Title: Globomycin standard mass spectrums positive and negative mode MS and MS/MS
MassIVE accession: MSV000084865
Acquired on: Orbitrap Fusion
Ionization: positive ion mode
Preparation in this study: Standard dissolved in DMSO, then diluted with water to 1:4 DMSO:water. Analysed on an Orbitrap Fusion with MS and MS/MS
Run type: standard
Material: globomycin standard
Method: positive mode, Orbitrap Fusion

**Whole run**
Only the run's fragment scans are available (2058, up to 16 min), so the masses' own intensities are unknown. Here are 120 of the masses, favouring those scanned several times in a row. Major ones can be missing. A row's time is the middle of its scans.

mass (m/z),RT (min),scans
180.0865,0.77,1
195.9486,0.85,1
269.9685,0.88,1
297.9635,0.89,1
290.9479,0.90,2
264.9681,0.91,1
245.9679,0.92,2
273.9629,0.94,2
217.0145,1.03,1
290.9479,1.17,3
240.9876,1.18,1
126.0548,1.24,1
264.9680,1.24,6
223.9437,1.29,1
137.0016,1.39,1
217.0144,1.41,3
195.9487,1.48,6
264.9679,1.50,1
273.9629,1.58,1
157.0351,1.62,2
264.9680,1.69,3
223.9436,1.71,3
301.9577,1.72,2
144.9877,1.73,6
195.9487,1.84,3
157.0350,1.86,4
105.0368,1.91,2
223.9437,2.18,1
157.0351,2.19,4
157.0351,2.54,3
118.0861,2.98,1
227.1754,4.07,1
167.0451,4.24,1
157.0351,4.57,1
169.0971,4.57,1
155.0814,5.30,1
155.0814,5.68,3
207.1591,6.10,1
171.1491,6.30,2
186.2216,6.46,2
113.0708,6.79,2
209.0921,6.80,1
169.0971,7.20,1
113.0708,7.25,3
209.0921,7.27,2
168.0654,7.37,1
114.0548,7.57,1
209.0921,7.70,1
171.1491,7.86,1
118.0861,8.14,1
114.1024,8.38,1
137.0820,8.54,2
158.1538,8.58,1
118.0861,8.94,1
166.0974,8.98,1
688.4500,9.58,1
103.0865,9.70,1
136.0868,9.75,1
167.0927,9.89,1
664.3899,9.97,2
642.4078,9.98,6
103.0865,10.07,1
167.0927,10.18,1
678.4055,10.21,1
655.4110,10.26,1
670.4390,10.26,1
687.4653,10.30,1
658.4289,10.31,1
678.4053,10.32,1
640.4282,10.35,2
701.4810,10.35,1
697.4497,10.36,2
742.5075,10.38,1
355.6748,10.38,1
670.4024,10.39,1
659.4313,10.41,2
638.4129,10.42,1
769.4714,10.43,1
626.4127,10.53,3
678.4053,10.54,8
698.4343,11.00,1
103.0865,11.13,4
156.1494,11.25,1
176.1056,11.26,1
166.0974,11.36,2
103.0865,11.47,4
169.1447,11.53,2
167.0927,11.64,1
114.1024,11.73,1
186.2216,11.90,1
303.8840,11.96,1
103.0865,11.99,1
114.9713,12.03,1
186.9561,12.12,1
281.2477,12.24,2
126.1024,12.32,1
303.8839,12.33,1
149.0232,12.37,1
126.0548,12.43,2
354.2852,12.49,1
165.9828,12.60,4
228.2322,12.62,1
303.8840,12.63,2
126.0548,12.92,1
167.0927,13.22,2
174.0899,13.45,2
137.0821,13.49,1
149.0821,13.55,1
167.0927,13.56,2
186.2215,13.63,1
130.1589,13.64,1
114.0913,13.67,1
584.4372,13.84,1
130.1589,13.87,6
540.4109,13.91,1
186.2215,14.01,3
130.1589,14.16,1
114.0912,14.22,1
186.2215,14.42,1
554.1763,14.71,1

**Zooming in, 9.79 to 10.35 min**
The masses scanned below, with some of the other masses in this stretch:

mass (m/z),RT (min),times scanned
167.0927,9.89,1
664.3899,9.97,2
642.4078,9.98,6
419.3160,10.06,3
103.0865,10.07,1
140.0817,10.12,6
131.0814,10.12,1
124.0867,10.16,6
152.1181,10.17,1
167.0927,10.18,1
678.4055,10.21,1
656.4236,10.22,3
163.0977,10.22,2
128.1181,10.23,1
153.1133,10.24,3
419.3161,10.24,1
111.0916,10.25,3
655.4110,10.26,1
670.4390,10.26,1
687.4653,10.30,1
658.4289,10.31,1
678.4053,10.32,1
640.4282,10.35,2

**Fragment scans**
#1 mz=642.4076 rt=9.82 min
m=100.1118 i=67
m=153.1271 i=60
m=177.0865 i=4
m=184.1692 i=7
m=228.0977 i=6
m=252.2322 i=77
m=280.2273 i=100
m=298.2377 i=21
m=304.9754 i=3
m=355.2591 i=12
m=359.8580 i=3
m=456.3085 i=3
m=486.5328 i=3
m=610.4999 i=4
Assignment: C31H56N5O9+; most likely C31H55N5O9 as [M+H]+. No structure assigned. Class: Peptidomimetics.
Fragment ions: 100.1118: C6H14N+; 153.1271: C10H17O+; 184.1692: C11H22NO+; 228.0977: C9H14N3O4+; 252.2322: C16H30NO+; 280.2273: C17H30NO2+; 298.2377: C17H32NO3+; 355.2591: C19H35N2O4+

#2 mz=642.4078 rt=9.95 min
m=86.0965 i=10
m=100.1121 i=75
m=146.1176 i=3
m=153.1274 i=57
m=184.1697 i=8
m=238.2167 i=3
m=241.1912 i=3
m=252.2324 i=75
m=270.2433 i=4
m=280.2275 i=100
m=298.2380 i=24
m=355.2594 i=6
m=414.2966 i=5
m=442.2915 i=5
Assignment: C31H56N5O9+; most likely C31H55N5O9 as [M+H]+. No structure assigned.
Fragment ions: 86.0965: C5H12N+; 100.1121: C6H14N+; 153.1274: C10H17O+; 184.1697: C11H22NO+; 252.2324: C16H30NO+; 270.2433: C16H32NO2+; 280.2275: C17H30NO2+; 298.2380: C17H32NO3+; 355.2594: C19H35N2O4+; 414.2966: C21H40N3O5+; 442.2915: C22H40N3O6+

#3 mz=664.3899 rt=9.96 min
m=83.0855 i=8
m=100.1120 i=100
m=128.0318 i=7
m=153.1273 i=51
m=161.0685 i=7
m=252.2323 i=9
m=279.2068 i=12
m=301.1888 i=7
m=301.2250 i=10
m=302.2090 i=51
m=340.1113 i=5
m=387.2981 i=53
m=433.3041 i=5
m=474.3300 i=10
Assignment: Comes out with scan 1, and the two masses fit one molecule, C31H55N5O9, as [M+H]+ there and [M+Na]+ here. That would make the ion C31H55N5NaO9+.
Fragment ions: 83.0855: C6H11+; 100.1120: C6H14N+; 128.0318: C3H7NNaO3+; 153.1273: C10H17O+; 161.0685: C7H10N2NaO+; 252.2323: C16H30NO+; 301.1888: C16H26N2NaO2+; 301.2250: C17H30N2NaO+; 302.2090: C17H29NNaO2+; 387.2981: C22H40N2NaO2+

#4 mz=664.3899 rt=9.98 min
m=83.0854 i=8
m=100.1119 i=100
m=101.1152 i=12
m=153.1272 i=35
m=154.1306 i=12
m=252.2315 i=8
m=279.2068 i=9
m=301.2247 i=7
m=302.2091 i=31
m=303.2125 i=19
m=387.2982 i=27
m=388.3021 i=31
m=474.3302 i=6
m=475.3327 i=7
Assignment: Elutes with scan 1, and the two masses fit one molecule, C31H55N5O9, as [M+H]+ there and [M+Na]+ here. That would make the ion C31H55N5NaO9+.
Fragment ions: 83.0854: C6H11+; 100.1119: C6H14N+; 153.1272: C10H17O+; 252.2315: C16H30NO+; 301.2247: C17H30N2NaO+; 302.2091: C17H29NNaO2+; 387.2982: C22H40N2NaO2+

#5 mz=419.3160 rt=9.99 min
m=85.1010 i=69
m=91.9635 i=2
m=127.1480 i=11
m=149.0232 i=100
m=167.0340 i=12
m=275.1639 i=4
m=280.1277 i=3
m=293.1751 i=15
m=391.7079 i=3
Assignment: [M+H]+ of C26H42O4; probably Diisononyl phthalate, CC(C)CCCCCCOC(=O)c1ccccc1C(=O)OCCCCCCC(C)C or a near isomer.
Ranked candidates for C26H42O4 [M+H]+: Diisononyl phthalate, CC(C)CCCCCCOC(=O)c1ccccc1C(=O)OCCCCCCC(C)C 0.37; Bis(3,5,5-trimethylhexyl) phthalate, CC(CCOC(=O)c1ccccc1C(=O)OCCC(C)CC(C)(C)C)CC(C)(C)C 0.08; none of these 0.55
Fragment ions: 85.1010: C6H13+; 127.1480: C9H19+; 149.0232: C8H5O3+; 167.0340: C8H7O4+; 293.1751: C17H25O4+

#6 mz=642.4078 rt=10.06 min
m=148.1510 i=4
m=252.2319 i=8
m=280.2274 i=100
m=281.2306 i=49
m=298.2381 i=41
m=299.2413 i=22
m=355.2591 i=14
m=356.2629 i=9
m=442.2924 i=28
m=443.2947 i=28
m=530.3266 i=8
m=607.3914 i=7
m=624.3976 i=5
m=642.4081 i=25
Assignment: Best ion formula, uncertain: C31H56N5O9+.
Ranked candidates for C31H55N5O9 [M+H]+: CCCCCCC1OC(=O)CNC(=O)C(C(C)O)NC(=O)C(CO)NC(=O)C(CCC)NC(=O)C(CC(C)C)N(C)C(=O)C1C 0.14; CCCCCCC1OC(=O)CNC(=O)C(C(C)O)NC(=O)C(CO)NC(=O)C(C(C)CC)NC(=O)C(CC(C)C)NC(=O)C1C 0.08; CCCCCCC1OC(=O)CN=C(O)C(C(C)O)N=C(O)C(CO)N=C(O)C(C(C)C)N=C(O)C(CC(C)C)N(C)C(=O)C1C 0.04; none of these 0.74
Fragment ions: 252.2319: C16H30NO+; 280.2274: C17H30NO2+; 298.2381: C17H32NO3+; 355.2591: C19H35N2O4+; 443.2947: C19H43N2O9+; 624.3976: C31H54N5O8+ (H2O lost); 642.4081: precursor

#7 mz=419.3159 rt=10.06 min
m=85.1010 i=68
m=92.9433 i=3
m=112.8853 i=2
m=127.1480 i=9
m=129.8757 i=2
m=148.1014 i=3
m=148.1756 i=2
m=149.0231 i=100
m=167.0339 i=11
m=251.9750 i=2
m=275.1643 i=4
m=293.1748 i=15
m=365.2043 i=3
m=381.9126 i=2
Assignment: [M+H]+ of C26H42O4; probably Diisononyl phthalate, CC(C)CCCCCCOC(=O)c1ccccc1C(=O)OCCCCCCC(C)C or a near isomer.
Ranked candidates for C26H42O4 [M+H]+: Diisononyl phthalate, CC(C)CCCCCCOC(=O)c1ccccc1C(=O)OCCCCCCC(C)C 0.36; Bis(3,5,5-trimethylhexyl) phthalate, CC(CCOC(=O)c1ccccc1C(=O)OCCC(C)CC(C)(C)C)CC(C)(C)C 0.08; none of these 0.56
Fragment ions: 85.1010: C6H13+; 127.1480: C9H19+; 149.0231: C8H5O3+; 167.0339: C8H7O4+; 293.1748: C17H25O4+

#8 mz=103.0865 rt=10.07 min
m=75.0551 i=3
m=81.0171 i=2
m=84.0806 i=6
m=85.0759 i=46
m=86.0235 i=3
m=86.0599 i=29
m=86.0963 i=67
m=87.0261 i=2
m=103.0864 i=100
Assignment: C4H11N2O+; most likely C4H10N2O as [M+H]+. No structure assigned.
Fragment ions: 75.0551: C2H7N2O+ (C2H4 lost); 85.0759: C4H9N2+ (H2O lost); 86.0599: C4H8NO+ (NH3 lost); 103.0864: precursor

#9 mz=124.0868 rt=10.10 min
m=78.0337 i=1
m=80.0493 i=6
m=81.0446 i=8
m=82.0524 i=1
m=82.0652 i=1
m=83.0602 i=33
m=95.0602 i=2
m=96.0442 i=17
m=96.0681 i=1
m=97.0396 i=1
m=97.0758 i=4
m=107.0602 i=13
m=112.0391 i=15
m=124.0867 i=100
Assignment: Composition C6H10N3+; not identified further. A better scan would help confirm this.
Fragment ions: 80.0493: C5H6N+ (CH4N2 lost); 81.0446: C4H5N2+ (C2H5N lost); 83.0602: C4H7N2+ (C2H3N lost); 95.0602: C5H7N2+ (CH3N lost); 97.0758: C5H9N2+ (HCN lost); 107.0602: C6H7N2+ (NH3 lost); 124.0867: precursor

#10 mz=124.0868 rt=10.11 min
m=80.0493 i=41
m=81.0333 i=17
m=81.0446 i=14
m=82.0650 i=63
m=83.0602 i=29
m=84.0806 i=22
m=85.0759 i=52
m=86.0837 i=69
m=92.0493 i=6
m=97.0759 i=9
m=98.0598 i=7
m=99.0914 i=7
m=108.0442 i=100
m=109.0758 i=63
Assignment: Composition C6H10N3+; not identified further.

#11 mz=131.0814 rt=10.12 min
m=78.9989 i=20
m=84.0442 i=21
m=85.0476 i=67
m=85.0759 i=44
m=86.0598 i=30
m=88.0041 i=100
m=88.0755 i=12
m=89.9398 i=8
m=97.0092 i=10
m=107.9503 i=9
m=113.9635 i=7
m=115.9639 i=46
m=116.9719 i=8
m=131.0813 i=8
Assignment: C5H11N2O2+; most likely C5H10N2O2 as [M+H]+. No structure assigned. Much of the strong signal is not assigned to this ion.

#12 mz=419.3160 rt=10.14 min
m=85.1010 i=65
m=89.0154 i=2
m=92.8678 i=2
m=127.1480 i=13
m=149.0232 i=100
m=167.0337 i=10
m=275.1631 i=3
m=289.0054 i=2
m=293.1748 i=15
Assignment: [M+H]+ of C26H42O4; probably Diisononyl phthalate, CC(C)CCCCCCOC(=O)c1ccccc1C(=O)OCCCCCCC(C)C or a near isomer.
Ranked candidates for C26H42O4 [M+H]+: Diisononyl phthalate, CC(C)CCCCCCOC(=O)c1ccccc1C(=O)OCCCCCCC(C)C 0.37; Bis(3,5,5-trimethylhexyl) phthalate, CC(CCOC(=O)c1ccccc1C(=O)OCCC(C)CC(C)(C)C)CC(C)(C)C 0.08; none of these 0.55
Fragment ions: 85.1010: C6H13+; 127.1480: C9H19+; 149.0232: C8H5O3+; 167.0337: C8H7O4+; 293.1748: C17H25O4+

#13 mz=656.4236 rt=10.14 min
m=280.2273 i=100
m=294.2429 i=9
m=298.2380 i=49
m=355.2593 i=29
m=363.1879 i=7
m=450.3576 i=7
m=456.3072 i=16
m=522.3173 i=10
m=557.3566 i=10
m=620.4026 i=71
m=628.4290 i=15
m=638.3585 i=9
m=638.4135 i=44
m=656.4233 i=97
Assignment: C32H58N5O9+; most likely C32H57N5O9 as [M+H]+. No structure assigned. Class: Peptidomimetics. A better scan would help confirm this.
Fragment ions: 280.2273: C17H30NO2+; 294.2429: C18H32NO2+; 298.2380: C17H32NO3+; 355.2593: C19H35N2O4+; 363.1879: C14H27N4O7+; 450.3576: C27H48NO4+; 456.3072: C23H42N3O6+; 522.3173: C27H44N3O7+; 620.4026: C32H54N5O7+ (2 H2O lost); 628.4290: C31H58N5O8+ (CO lost); 638.4135: C32H56N5O8+ (H2O lost); 656.4233: precursor

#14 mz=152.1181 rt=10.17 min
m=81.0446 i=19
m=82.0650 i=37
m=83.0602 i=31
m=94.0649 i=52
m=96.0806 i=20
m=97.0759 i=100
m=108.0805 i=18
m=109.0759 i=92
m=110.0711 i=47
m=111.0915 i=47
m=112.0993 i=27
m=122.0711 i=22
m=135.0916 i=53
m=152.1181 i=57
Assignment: Composition C8H14N3+; not identified further.
Fragment ions: 81.0446: C4H5N2+ (C4H9N lost); 82.0650: C5H8N+ (C3H6N2 lost); 83.0602: C4H7N2+ (C4H7N lost); 94.0649: C6H8N+ (C2H6N2 lost); 96.0806: C6H10N+ (C2H4N2 lost); 97.0759: C5H9N2+ (C3H5N lost); 108.0805: C7H10N+ (CH4N2 lost); 109.0759: C6H9N2+ (C2H5N lost); 110.0711: C5H8N3+ (C3H6 lost); 111.0915: C6H11N2+ (C2H3N lost); 122.0711: C6H8N3+ (C2H6 lost); 135.0916: C8H11N2+ (NH3 lost); 152.1181: precursor

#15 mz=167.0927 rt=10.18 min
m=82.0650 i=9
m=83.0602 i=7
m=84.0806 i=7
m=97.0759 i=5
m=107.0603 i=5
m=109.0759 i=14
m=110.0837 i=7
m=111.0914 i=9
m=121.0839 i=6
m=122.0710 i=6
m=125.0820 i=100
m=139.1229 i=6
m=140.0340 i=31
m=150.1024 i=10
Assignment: C7H11N4O+; most likely C7H10N4O as [M+H]+. No structure assigned.
Ranked candidates for C7H10N4O [M+H]+: CC(=O)Nc1nnc(C)c(C)n1 (in silico) 0.12; N-(4-amino-2-methylpyrimidin-5-yl)acetamide, CC(=O)Nc1cnc(C)nc1N 0.04; CC(=O)Nc1ncc(C)c(N)n1 (in silico) 0.03; none of these 0.81
Fragment ions: 82.0650: C5H8N+ (C2H3N3O lost); 83.0602: C4H7N2+ (C3H4N2O lost); 84.0806: C5H10N+ (C2HN3O lost); 97.0759: C5H9N2+ (C2H2N2O lost); 107.0603: C6H7N2+ (CH4N2O lost); 109.0759: C6H9N2+ (CH2N2O lost); 111.0914: C6H11N2+ (CN2O lost); 122.0710: C6H8N3+ (CH3NO lost); 125.0820: C5H9N4+ (C2H2O lost)

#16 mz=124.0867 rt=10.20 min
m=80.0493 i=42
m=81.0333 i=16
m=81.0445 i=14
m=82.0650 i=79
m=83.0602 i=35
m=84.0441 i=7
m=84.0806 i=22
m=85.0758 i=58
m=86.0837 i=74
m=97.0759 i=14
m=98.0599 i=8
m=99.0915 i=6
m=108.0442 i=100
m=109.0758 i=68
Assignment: Composition C6H10N3+; not identified further.
Fragment ions: 80.0493: C5H6N+ (CH4N2 lost); 81.0445: C4H5N2+ (C2H5N lost); 82.0650: C5H8N+ (CH2N2 lost); 83.0602: C4H7N2+ (C2H3N lost); 84.0806: C5H10N+ (CN2 lost); 85.0758: C4H9N2+ (C2HN lost); 97.0759: C5H9N2+ (HCN lost)

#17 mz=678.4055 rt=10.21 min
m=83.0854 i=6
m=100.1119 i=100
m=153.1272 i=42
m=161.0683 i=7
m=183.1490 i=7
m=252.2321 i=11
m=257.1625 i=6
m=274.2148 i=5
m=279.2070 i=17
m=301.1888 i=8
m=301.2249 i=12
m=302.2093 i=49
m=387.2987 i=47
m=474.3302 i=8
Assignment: C32H57N5NaO9+; most likely C32H57N5O9 as [M+Na]+. No structure assigned.
Ranked candidates for C32H57N5O9 [M+Na]+: Globomycin, CCCCCCC1OC(=O)CN=C(O)C(C(C)O)N=C(O)C(CO)N=C(O)C(C(C)CC)N=C(O)C(CC(C)C)N(C)C(=O)C1C 0.25; none of these 0.75
Fragment ions: 83.0854: C6H11+; 100.1119: C6H14N+; 153.1272: C10H17O+; 161.0683: C7H10N2NaO+; 183.1490: C10H19N2O+; 252.2321: C16H30NO+; 257.1625: C14H22N2NaO+; 301.1888: C16H26N2NaO2+; 301.2249: C17H30N2NaO+; 302.2093: C17H29NNaO2+

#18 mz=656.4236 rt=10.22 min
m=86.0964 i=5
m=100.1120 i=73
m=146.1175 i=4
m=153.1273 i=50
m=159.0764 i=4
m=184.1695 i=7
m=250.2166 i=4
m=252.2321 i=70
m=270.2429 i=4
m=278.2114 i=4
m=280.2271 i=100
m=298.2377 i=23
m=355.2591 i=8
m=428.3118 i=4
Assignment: C32H58N5O9+; most likely C32H57N5O9 as [M+H]+. No structure assigned.
Ranked candidates for C32H57N5O9 [M+H]+: Globomycin, CCCCCCC1OC(=O)CN=C(O)C(C(C)O)N=C(O)C(CO)N=C(O)C(C(C)CC)N=C(O)C(CC(C)C)N(C)C(=O)C1C 0.11; none of these 0.89
Fragment ions: 86.0964: C5H12N+; 100.1120: C6H14N+; 153.1273: C10H17O+; 184.1695: C11H22NO+; 252.2321: C16H30NO+; 270.2429: C16H32NO2+; 280.2271: C17H30NO2+; 298.2377: C17H32NO3+; 355.2591: C19H35N2O4+; 428.3118: C22H42N3O5+

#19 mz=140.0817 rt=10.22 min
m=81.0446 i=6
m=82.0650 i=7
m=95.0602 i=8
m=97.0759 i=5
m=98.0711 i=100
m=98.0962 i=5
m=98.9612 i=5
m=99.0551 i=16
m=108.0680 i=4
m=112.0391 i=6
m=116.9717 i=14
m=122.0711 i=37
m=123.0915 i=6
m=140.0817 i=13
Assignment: C6H10N3O+; most likely C6H9N3O as [M+H]+. No structure assigned.
Ranked candidates for C6H9N3O [M+H]+: N-(2-methylpyrazol-3-yl)acetamide, CC(=O)Nc1ccnn1C 0.21; 4-Amino-5-hydroxymethyl-2-methylpyrimidine, Cc1ncc(CO)c(=N)[nH]1 0.06; none of these 0.73
Fragment ions: 81.0446: C4H5N2+ (C2H5NO lost); 82.0650: C5H8N+ (CH2N2O lost); 95.0602: C5H7N2+ (CH3NO lost); 97.0759: C5H9N2+ (HNCO lost); 98.0711: C4H8N3+ (C2H2O lost); 99.0551: C4H7N2O+ (C2H3N lost); 122.0711: C6H8N3+ (H2O lost); 140.0817: precursor

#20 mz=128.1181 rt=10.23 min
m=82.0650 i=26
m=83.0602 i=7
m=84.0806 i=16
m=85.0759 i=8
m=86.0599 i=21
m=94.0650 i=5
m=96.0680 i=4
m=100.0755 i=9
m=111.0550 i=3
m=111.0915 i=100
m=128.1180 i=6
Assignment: C6H14N3+; most likely C6H13N3 as [M+H]+. No structure assigned.
Fragment ions: 82.0650: C5H8N+ (CH6N2 lost); 83.0602: C4H7N2+ (C2H7N lost); 84.0806: C5H10N+ (CH4N2 lost); 85.0759: C4H9N2+ (C2H5N lost); 111.0915: C6H11N2+ (NH3 lost); 128.1180: precursor

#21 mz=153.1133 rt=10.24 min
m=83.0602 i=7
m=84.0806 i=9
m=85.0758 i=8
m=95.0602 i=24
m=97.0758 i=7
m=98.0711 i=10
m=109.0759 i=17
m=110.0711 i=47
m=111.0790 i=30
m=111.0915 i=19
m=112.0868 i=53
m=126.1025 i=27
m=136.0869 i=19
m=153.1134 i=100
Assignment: Composition C7H13N4+; not identified further.
Fragment ions: 83.0602: C4H7N2+ (C3H6N2 lost); 84.0806: C5H10N+ (C2H3N3 lost); 85.0758: C4H9N2+ (C3H4N2 lost); 95.0602: C5H7N2+ (C2H6N2 lost); 97.0758: C5H9N2+ (C2H4N2 lost); 98.0711: C4H8N3+ (C3H5N lost); 109.0759: C6H9N2+ (CH4N2 lost); 110.0711: C5H8N3+ (C2H5N lost); 111.0915: C6H11N2+ (CH2N2 lost); 112.0868: C5H10N3+ (C2H3N lost); 126.1025: C6H12N3+ (HCN lost); 136.0869: C7H10N3+ (NH3 lost); 153.1134: precursor

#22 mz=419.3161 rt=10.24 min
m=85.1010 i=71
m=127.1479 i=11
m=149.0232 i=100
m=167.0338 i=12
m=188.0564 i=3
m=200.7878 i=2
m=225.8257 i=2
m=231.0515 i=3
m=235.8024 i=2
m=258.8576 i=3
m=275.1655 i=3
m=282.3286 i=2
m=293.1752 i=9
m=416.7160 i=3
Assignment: [M+H]+ of C26H42O4; probably Diisononyl phthalate, CC(C)CCCCCCOC(=O)c1ccccc1C(=O)OCCCCCCC(C)C or a near isomer.
Ranked candidates for C26H42O4 [M+H]+: Diisononyl phthalate, CC(C)CCCCCCOC(=O)c1ccccc1C(=O)OCCCCCCC(C)C 0.36; Bis(3,5,5-trimethylhexyl) phthalate, CC(CCOC(=O)c1ccccc1C(=O)OCCC(C)CC(C)(C)C)CC(C)(C)C 0.08; none of these 0.56
Fragment ions: 85.1010: C6H13+; 127.1479: C9H19+; 149.0232: C8H5O3+; 167.0338: C8H7O4+; 293.1752: C17H25O4+

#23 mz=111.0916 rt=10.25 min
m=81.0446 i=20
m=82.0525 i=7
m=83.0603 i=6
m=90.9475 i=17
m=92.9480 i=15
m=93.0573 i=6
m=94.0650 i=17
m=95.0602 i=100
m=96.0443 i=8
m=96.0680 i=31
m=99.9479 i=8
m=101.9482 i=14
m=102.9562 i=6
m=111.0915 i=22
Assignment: Composition C6H11N2+; not identified further.
Fragment ions: 81.0446: C4H5N2+ (C2H6 lost); 83.0603: C4H7N2+ (C2H4 lost); 94.0650: C6H8N+ (NH3 lost); 95.0602: C5H7N2+ (CH4 lost); 111.0915: precursor

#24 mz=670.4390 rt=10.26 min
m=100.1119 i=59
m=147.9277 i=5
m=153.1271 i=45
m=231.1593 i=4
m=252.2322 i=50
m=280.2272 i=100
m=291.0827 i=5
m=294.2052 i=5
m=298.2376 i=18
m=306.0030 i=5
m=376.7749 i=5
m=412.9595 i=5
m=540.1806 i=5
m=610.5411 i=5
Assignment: C33H60N5O9+; most likely C33H59N5O9 as [M+H]+. No structure assigned.
Ranked candidates for C33H59N5O9 [M+H]+: CCCCCCC1OC(=O)CNC(=O)C(C(C)OC)NC(=O)C(CO)NC(=O)C(C(C)CC)NC(=O)C(CC(C)C)N(C)C(=O)C1C 0.37; CCCCCCC1OC(=O)CNC(=O)C(C(C)O)NC(=O)C(C(C)O)NC(=O)C(C(C)CC)NC(=O)C(CC(C)C)N(C)C(=O)C1C 0.04; CCCCCCC1OC(=O)CNC(=O)C(C(C)O)NC(=O)CC(CO)NC(=O)C(C(C)CC)NC(=O)C(CC(C)C)N(C)C(=O)C1C 0.04; none of these 0.55
Fragment ions: 100.1119: C6H14N+; 153.1271: C10H17O+; 252.2322: C16H30NO+; 280.2272: C17H30NO2+; 291.0827: C10H15N2O8+; 294.2052: C17H28NO3+; 298.2376: C17H32NO3+

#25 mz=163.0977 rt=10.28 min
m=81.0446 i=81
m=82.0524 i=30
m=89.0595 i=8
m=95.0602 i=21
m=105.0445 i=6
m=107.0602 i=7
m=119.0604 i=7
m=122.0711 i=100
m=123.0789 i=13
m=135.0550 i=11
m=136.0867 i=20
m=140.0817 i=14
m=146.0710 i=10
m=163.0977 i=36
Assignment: Composition C8H11N4+; not identified further.
Fragment ions: 81.0446: C4H5N2+ (C4H6N2 lost); 95.0602: C5H7N2+ (C3H4N2 lost); 105.0445: C6H5N2+ (C2H6N2 lost); 107.0602: C6H7N2+ (C2H4N2 lost); 119.0604: C7H7N2+ (CH4N2 lost); 122.0711: C6H8N3+ (C2H3N lost); 123.0789: C6H9N3+•; 136.0867: C7H10N3+ (HCN lost); 146.0710: C8H8N3+ (NH3 lost); 163.0977: precursor

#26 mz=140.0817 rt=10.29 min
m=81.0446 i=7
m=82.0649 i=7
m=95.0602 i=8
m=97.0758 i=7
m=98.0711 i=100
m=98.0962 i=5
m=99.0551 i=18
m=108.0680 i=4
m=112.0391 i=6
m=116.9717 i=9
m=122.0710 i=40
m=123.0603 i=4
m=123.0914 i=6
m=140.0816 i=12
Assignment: C6H10N3O+; most likely C6H9N3O as [M+H]+. No structure assigned.
Ranked candidates for C6H9N3O [M+H]+: N-(2-methylpyrazol-3-yl)acetamide, CC(=O)Nc1ccnn1C 0.21; 4-Amino-5-hydroxymethyl-2-methylpyrimidine, Cc1ncc(CO)c(=N)[nH]1 0.06; none of these 0.73
Fragment ions: 81.0446: C4H5N2+ (C2H5NO lost); 82.0649: C5H8N+ (CH2N2O lost); 95.0602: C5H7N2+ (CH3NO lost); 97.0758: C5H9N2+ (HNCO lost); 98.0711: C4H8N3+ (C2H2O lost); 99.0551: C4H7N2O+ (C2H3N lost); 122.0710: C6H8N3+ (H2O lost); 140.0816: precursor

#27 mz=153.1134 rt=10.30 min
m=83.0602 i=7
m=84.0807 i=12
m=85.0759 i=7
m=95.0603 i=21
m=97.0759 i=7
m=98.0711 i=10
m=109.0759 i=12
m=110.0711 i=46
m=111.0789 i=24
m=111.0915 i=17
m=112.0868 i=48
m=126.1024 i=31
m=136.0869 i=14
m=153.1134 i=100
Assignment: Composition C7H13N4+; not identified further.
Fragment ions: 83.0602: C4H7N2+ (C3H6N2 lost); 84.0807: C5H10N+ (C2H3N3 lost); 85.0759: C4H9N2+ (C3H4N2 lost); 95.0603: C5H7N2+ (C2H6N2 lost); 97.0759: C5H9N2+ (C2H4N2 lost); 98.0711: C4H8N3+ (C3H5N lost); 109.0759: C6H9N2+ (CH4N2 lost); 110.0711: C5H8N3+ (C2H5N lost); 111.0915: C6H11N2+ (CH2N2 lost); 112.0868: C5H10N3+ (C2H3N lost); 126.1024: C6H12N3+ (HCN lost); 136.0869: C7H10N3+ (NH3 lost); 153.1134: precursor

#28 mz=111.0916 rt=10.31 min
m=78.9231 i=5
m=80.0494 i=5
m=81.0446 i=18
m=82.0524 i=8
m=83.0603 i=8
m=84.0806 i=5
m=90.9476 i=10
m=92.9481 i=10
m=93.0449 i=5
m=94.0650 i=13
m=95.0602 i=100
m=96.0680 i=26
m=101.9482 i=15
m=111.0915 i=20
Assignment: Composition C6H11N2+; not identified further.
Fragment ions: 80.0494: C5H6N+ (CH5N lost); 81.0446: C4H5N2+ (C2H6 lost); 83.0603: C4H7N2+ (C2H4 lost); 84.0806: C5H10N+ (HCN lost); 94.0650: C6H8N+ (NH3 lost); 95.0602: C5H7N2+ (CH4 lost); 111.0915: precursor

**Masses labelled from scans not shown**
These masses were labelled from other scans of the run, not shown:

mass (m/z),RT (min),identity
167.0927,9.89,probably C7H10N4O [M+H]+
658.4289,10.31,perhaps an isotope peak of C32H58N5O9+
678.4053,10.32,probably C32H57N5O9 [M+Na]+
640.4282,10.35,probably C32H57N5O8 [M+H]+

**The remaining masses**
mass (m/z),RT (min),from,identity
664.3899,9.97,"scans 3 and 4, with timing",probably [M+Na]+ of the molecule that gives 642.4078 (C31H55N5O9)
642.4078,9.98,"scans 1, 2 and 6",probably C31H55N5O9 [M+H]+
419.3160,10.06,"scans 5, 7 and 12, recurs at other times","likely Diisononyl phthalate or an isomer, C26H42O4 [M+H]+, usually a lab contaminant (perhaps background, or a peak's tail)"
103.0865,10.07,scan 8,probably C4H10N2O [M+H]+
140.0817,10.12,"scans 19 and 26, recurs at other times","probably C6H9N3O [M+H]+ (perhaps background, or a peak's tail)"
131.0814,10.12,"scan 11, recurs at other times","probably C5H10N2O2 [M+H]+ (the spectrum may be mixed) (perhaps background, or a peak's tail)"
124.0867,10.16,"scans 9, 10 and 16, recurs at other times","probably C6H10N3+ (perhaps background, or a peak's tail)"
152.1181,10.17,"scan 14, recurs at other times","C8H14N3+ (perhaps background, or a peak's tail)"
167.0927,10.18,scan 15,probably C7H10N4O [M+H]+
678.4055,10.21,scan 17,probably C32H57N5O9 [M+Na]+
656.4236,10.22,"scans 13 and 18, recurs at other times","probably C32H57N5O9 [M+H]+ (perhaps background, or a peak's tail)"
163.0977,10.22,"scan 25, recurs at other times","C8H11N4+ (perhaps background, or a peak's tail)"
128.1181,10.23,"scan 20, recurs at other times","probably C6H13N3 [M+H]+ (perhaps background, or a peak's tail)"
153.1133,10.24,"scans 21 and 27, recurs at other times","C7H13N4+ (perhaps background, or a peak's tail)"
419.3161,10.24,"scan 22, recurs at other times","likely Diisononyl phthalate or an isomer, C26H42O4 [M+H]+, usually a lab contaminant (perhaps background, or a peak's tail)"
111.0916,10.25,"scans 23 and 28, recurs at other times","C6H11N2+ (perhaps background, or a peak's tail)"
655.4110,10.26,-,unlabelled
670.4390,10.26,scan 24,probably C33H59N5O9 [M+H]+
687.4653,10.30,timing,probably [M+NH4]+ of the molecule that gives 670.4390 (C33H59N5O9)

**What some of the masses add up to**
- At 9.98 min, 2 masses probably come from one molecule, C31H55N5O9: 642.4078 [M+H]+ and 664.3899 [M+Na]+.
- At 10.26 min, 2 masses probably come from one molecule, C33H59N5O9: 670.4390 [M+H]+ and 687.4653 [M+NH4]+.